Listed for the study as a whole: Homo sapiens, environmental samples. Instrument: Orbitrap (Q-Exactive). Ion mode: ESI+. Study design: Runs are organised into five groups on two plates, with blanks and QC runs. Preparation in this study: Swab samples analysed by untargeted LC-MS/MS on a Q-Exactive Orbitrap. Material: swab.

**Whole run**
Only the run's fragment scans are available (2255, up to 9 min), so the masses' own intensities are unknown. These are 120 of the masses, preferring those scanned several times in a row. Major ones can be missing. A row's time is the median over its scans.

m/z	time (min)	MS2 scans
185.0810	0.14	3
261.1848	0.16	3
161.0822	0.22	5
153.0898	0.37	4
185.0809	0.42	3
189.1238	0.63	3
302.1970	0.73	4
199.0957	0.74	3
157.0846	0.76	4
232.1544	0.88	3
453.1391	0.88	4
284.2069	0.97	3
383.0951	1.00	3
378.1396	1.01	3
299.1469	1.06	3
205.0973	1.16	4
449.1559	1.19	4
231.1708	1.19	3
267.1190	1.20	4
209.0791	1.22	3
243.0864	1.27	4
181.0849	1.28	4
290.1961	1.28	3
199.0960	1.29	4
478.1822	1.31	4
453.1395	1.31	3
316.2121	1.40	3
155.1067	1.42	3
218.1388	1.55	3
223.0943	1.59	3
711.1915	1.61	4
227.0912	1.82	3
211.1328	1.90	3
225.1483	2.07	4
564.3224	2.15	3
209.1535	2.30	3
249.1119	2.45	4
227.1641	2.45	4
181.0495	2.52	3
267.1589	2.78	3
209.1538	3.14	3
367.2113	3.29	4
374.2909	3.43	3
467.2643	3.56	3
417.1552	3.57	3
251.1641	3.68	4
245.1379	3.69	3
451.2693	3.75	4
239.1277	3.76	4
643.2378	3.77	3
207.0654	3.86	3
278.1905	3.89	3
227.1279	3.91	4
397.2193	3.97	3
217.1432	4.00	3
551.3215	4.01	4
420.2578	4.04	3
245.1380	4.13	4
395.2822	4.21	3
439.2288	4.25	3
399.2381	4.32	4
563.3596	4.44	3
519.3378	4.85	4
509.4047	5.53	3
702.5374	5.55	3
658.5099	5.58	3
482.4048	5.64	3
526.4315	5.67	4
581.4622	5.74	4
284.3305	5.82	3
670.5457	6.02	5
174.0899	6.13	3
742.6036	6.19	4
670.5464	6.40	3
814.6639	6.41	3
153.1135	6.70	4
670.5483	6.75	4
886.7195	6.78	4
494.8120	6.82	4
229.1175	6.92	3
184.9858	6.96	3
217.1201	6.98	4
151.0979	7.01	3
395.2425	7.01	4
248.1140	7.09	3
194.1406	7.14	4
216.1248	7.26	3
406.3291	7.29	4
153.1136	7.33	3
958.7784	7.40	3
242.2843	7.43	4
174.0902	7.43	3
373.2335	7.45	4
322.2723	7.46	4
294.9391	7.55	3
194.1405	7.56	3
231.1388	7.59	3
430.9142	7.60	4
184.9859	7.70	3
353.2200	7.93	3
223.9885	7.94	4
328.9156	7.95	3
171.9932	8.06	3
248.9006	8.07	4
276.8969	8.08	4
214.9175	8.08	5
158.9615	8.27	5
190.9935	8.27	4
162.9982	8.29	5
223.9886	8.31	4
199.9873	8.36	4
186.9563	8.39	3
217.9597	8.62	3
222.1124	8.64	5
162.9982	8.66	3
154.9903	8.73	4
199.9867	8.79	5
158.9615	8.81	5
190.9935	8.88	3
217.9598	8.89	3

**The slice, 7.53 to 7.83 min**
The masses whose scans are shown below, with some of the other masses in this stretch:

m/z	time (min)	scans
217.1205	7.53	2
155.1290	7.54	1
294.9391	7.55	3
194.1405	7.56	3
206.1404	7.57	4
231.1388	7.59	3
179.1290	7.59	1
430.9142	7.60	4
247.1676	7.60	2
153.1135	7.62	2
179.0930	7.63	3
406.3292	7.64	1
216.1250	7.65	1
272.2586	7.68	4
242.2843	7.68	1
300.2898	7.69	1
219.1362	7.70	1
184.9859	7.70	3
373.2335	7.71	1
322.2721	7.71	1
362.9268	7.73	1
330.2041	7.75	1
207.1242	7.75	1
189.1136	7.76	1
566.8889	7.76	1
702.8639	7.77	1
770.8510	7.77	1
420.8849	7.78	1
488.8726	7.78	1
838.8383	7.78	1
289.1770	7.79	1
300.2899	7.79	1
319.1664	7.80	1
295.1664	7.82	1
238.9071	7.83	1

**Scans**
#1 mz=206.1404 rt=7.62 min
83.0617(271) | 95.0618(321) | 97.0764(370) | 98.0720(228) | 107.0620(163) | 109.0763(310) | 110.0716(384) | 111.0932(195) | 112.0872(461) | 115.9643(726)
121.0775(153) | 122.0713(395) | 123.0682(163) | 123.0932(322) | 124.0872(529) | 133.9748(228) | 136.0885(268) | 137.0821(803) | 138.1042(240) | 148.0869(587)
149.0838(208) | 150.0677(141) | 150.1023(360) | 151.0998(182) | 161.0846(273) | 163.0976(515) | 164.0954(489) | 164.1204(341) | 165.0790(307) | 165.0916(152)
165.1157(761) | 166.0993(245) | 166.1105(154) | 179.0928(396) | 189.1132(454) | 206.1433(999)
Losses from the precursor: NH3 to 189.1132. By mass alone: 150.1023 C8H12N3+, 148.0869 C8H10N3+, 137.0821 C6H9N4+, 124.0872 C6H10N3+, 122.0713 C6H8N3+, 112.0872 C5H10N3+, 110.0716 C5H8N3+, 109.0763 C6H9N2+, 97.0764 C5H9N2+. Often a marker: 110.0716 (histidine immonium); isomers are possible. No confident formula. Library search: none.

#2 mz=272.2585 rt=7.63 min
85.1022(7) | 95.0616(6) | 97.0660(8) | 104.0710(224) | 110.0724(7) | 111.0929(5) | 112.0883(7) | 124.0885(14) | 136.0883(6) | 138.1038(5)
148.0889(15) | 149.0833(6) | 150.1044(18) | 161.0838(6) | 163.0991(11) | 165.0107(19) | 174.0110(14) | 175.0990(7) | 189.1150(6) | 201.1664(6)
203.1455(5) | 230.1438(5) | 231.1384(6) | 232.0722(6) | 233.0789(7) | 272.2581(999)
Best ion formula, uncertain: C16H34NO2+. This scan alone may not settle the call.
Peak assignments:
- 104.0710: C4H10NO2+ (loss of C12H24)
- 272.2581: C16H34NO2+ precursor

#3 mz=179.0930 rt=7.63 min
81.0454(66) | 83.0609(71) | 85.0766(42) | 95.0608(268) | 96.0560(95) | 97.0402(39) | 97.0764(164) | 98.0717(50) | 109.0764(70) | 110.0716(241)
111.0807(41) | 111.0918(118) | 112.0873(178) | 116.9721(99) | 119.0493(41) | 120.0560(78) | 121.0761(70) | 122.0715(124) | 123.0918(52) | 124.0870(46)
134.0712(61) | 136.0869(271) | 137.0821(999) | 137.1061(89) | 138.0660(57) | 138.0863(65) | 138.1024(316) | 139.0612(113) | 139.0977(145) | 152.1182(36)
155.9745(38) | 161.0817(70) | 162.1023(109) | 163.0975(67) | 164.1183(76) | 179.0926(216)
C8H11N4O+; most likely C8H10N4O as [M+H]+. No structure assigned.
Peak assignments:
- 81.0454: C4H5N2+ (loss of C4H6N2O)
- 83.0609: C4H7N2+ (loss of C4H4N2O)
- 85.0766: C4H9N2+ (loss of C4H2N2O)
- 95.0608: C5H7N2+ (loss of C3H4N2O)
- 96.0560: C4H6N3+ (loss of C4H5NO)
- 97.0764: C5H9N2+ (loss of C3H2N2O)
- 98.0717: C4H8N3+ (loss of C4H3NO)
- 109.0764: C6H9N2+ (loss of C2H2N2O)
- 110.0716: C5H8N3+ (loss of C3H3NO)
- 111.0918: C6H11N2+ (loss of C2N2O)
- 112.0873: C5H10N3+ (loss of C3HNO)
- 120.0560: C6H6N3+ (loss of C2H5NO)
- 121.0761: C7H9N2+ (loss of CH2N2O)
- 122.0715: C6H8N3+ (loss of C2H3NO)
- 123.0918: C7H11N2+ (loss of CN2O)
- 124.0870: C6H10N3+ (loss of C2HNO)
- 134.0712: C7H8N3+ (loss of CH3NO)
- 136.0869: C7H10N3+ (loss of HNCO)
- 137.0821: C6H9N4+ (loss of C2H2O)
- 138.0660: C6H8N3O+ (loss of C2H3N)
- 139.0612: C5H7N4O+ (loss of C3H4)
- 161.0817: C8H9N4+ (loss of H2O)
- 179.0926: C8H11N4O+ precursor

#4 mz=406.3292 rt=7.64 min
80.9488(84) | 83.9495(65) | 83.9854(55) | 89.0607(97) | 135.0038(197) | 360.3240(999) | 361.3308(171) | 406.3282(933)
Best ion formula, uncertain: C23H45NNaO3+. This scan alone may not settle the call.
Peak assignments:
- 360.3240: C22H43NNaO+ (loss of CH2O2)
- 406.3282: C23H45NNaO3+ precursor

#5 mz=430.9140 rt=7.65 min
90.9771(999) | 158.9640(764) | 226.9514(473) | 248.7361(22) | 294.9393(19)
Reads as salt cluster ion.

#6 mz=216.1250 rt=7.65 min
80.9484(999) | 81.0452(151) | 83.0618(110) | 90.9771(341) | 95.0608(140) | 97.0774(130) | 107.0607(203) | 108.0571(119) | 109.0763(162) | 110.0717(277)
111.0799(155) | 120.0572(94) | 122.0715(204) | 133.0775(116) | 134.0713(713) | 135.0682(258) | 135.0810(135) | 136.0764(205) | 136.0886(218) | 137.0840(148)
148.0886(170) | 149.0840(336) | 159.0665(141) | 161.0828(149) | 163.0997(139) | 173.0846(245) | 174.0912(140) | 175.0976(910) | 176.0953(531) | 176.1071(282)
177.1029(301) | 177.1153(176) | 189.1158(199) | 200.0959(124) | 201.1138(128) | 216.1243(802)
Best ion formula, uncertain: C11H14N5+. Another ion of the same compound would help confirm this.

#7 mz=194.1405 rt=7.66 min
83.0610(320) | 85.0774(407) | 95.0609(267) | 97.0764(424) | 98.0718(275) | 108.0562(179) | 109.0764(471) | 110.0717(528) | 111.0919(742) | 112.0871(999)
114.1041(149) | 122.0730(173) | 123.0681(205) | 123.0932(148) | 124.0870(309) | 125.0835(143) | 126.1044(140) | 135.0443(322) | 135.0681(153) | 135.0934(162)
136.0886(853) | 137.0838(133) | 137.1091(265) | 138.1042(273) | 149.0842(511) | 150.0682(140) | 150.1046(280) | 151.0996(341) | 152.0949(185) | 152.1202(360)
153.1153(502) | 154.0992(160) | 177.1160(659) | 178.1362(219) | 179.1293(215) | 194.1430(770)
Losses from the precursor: C3H6 to 152.0949, C3H9N to 135.0681. By mass alone: 124.0870 C6H10N3+, 112.0871 C5H10N3+, 111.0919 C6H11N2+, 110.0717 C5H8N3+, 109.0764 C6H9N2+, 108.0562 C5H6N3+, 98.0718 C4H8N3+, 97.0764 C5H9N2+, 95.0609 C5H7N2+, 83.0610 C4H7N2+. Often a marker: 110.0717 (histidine immonium); isomers are possible. No confident formula. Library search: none.

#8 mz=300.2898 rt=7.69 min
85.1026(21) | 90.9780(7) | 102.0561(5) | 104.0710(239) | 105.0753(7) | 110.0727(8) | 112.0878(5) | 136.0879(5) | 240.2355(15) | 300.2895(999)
Best ion formula, uncertain: C18H38NO2+.
Peak assignments:
- 104.0710: C4H10NO2+ (loss of C14H28)
- 300.2895: C18H38NO2+ precursor

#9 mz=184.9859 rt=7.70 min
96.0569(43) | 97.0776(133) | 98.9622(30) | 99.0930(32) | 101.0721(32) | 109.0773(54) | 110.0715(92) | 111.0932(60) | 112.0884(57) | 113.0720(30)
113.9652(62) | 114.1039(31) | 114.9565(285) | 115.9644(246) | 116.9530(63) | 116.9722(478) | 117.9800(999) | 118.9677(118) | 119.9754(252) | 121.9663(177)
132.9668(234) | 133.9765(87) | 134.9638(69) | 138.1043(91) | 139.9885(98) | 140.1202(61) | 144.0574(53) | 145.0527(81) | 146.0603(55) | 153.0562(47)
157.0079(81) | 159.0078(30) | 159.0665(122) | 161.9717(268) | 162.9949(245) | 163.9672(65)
Reads as inorganic or metal-containing ion.

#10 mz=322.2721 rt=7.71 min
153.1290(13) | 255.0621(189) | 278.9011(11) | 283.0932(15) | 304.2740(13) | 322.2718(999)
Best ion formula, uncertain: C18H37NNaO2+. Another ion of the same compound would help confirm this.

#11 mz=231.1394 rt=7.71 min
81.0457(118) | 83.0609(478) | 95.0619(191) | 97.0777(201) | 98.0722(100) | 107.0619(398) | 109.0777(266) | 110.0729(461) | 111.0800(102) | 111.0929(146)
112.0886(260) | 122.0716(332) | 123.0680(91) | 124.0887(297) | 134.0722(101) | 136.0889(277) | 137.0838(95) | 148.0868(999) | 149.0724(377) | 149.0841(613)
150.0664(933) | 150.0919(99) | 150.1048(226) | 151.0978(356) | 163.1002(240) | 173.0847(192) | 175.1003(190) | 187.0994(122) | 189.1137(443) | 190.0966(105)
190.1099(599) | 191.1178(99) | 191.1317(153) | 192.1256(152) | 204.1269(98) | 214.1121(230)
Losses from the precursor: NH3 to 214.1121. By mass alone: 83.0609 C4H7N2+. No confident formula. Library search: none.

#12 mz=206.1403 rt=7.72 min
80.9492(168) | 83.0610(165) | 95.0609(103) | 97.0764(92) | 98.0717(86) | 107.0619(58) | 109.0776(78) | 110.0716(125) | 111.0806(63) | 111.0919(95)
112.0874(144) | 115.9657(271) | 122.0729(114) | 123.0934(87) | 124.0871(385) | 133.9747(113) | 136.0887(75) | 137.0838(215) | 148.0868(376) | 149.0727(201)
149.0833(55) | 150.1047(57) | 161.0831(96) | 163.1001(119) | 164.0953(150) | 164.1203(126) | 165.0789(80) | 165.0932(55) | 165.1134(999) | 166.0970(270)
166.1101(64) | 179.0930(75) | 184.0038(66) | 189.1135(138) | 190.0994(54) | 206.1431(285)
Ion formula C10H16N5+; adduct and structure open. This scan alone may not settle the call.
Peak assignments:
- 83.0610: C4H7N2+ (loss of C6H9N3)
- 95.0609: C5H7N2+ (loss of C5H9N3)
- 97.0764: C5H9N2+ (loss of C5H7N3)
- 98.0717: C4H8N3+ (loss of C6H8N2)
- 110.0716: C5H8N3+ (loss of C5H8N2)
- 111.0919: C6H11N2+ (loss of C4H5N3)
- 112.0874: C5H10N3+ (loss of C5H6N2)
- 124.0871: C6H10N3+ (loss of C4H6N2)
- 148.0868: C8H10N3+ (loss of C2H6N2)
- 149.0833: C7H9N4+ (loss of C3H7N)
- 161.0831: C8H9N4+ (loss of C2H7N)
- 165.1134: C8H13N4+ (loss of C2H3N)
- 189.1135: C10H13N4+ (loss of NH3)

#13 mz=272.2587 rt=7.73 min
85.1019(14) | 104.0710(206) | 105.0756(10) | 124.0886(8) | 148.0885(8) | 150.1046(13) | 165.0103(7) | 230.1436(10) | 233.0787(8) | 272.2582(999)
Likely 2-(Dodecyldimethylammonio)acetate, CCCCCCCCCCCC[N+](C)(C)CC(=O)[O-] or a close isomer (C16H33NO2, [M+H]+). Class: Carboxylic acids and derivatives.
Peak assignments:
- 85.1019: C6H13+ (loss of C10H21NO2)
- 104.0710: C4H10NO2+ (loss of C12H24)
- 272.2582: C16H34NO2+ precursor

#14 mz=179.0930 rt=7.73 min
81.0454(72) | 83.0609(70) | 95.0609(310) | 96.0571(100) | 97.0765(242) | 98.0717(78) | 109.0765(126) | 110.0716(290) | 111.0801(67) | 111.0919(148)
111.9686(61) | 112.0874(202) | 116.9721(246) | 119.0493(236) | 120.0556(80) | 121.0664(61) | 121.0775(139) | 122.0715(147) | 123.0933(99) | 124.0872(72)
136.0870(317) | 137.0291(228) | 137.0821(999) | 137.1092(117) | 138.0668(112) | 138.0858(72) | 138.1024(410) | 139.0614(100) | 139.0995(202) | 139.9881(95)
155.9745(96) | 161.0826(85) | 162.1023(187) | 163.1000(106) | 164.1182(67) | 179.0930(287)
C8H11N4O+; most likely C8H10N4O as [M+H]+. No structure assigned.
Peak assignments:
- 81.0454: C4H5N2+ (loss of C4H6N2O)
- 83.0609: C4H7N2+ (loss of C4H4N2O)
- 95.0609: C5H7N2+ (loss of C3H4N2O)
- 97.0765: C5H9N2+ (loss of C3H2N2O)
- 98.0717: C4H8N3+ (loss of C4H3NO)
- 109.0765: C6H9N2+ (loss of C2H2N2O)
- 110.0716: C5H8N3+ (loss of C3H3NO)
- 111.0919: C6H11N2+ (loss of C2N2O)
- 112.0874: C5H10N3+ (loss of C3HNO)
- 122.0715: C6H8N3+ (loss of C2H3NO)
- 124.0872: C6H10N3+ (loss of C2HNO)
- 136.0870: C7H10N3+ (loss of HNCO)
- 137.0821: C6H9N4+ (loss of C2H2O)
- 138.0668: C6H8N3O+ (loss of C2H3N)
- 139.0614: C5H7N4O+ (loss of C3H4)
- 161.0826: C8H9N4+ (loss of H2O)
- 179.0930: C8H11N4O+ precursor

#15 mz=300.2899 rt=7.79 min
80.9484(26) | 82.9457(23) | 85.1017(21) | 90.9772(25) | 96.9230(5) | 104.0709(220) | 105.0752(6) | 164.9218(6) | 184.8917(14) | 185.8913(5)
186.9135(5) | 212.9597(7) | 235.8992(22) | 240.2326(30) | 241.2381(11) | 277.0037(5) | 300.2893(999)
Best ion formula, uncertain: C18H38NO2+.
Peak assignments:
- 85.1017: C6H13+
- 104.0709: C4H10NO2+ (loss of C14H28)
- 240.2326: C15H30NO+ (loss of C3H8O)
- 300.2893: C18H38NO2+ precursor

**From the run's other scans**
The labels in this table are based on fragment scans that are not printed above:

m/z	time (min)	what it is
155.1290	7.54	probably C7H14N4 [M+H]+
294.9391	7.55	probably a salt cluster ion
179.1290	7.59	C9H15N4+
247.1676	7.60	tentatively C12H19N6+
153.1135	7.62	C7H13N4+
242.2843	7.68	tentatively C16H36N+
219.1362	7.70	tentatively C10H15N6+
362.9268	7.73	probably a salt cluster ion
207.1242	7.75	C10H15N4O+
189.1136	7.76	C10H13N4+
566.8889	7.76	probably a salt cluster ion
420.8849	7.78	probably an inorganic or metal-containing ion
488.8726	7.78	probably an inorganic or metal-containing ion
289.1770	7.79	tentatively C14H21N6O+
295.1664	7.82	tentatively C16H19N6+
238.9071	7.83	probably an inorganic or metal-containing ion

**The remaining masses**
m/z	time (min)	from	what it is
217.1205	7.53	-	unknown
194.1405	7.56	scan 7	unknown
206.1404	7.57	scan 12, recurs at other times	probably C10H16N5+ (perhaps background, or a peak's tail)
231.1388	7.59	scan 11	unknown
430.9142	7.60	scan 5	probably a salt cluster ion
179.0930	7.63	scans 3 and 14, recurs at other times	probably C8H10N4O [M+H]+ (perhaps background, or a peak's tail)
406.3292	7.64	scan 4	tentatively C23H45NNaO3+
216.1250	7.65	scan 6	tentatively C11H14N5+
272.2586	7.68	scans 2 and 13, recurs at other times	likely 2-(Dodecyldimethylammonio)acetate or an isomer, C16H33NO2 [M+H]+, usually a lab contaminant (perhaps background, or a peak's tail)
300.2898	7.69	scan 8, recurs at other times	tentatively C18H38NO2+ (perhaps background, or a peak's tail)
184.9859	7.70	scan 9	probably an inorganic or metal-containing ion
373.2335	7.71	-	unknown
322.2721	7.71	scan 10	tentatively C18H37NNaO2+
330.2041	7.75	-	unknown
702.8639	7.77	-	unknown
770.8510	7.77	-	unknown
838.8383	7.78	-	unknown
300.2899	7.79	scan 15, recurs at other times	tentatively C18H38NO2+ (perhaps background, or a peak's tail)
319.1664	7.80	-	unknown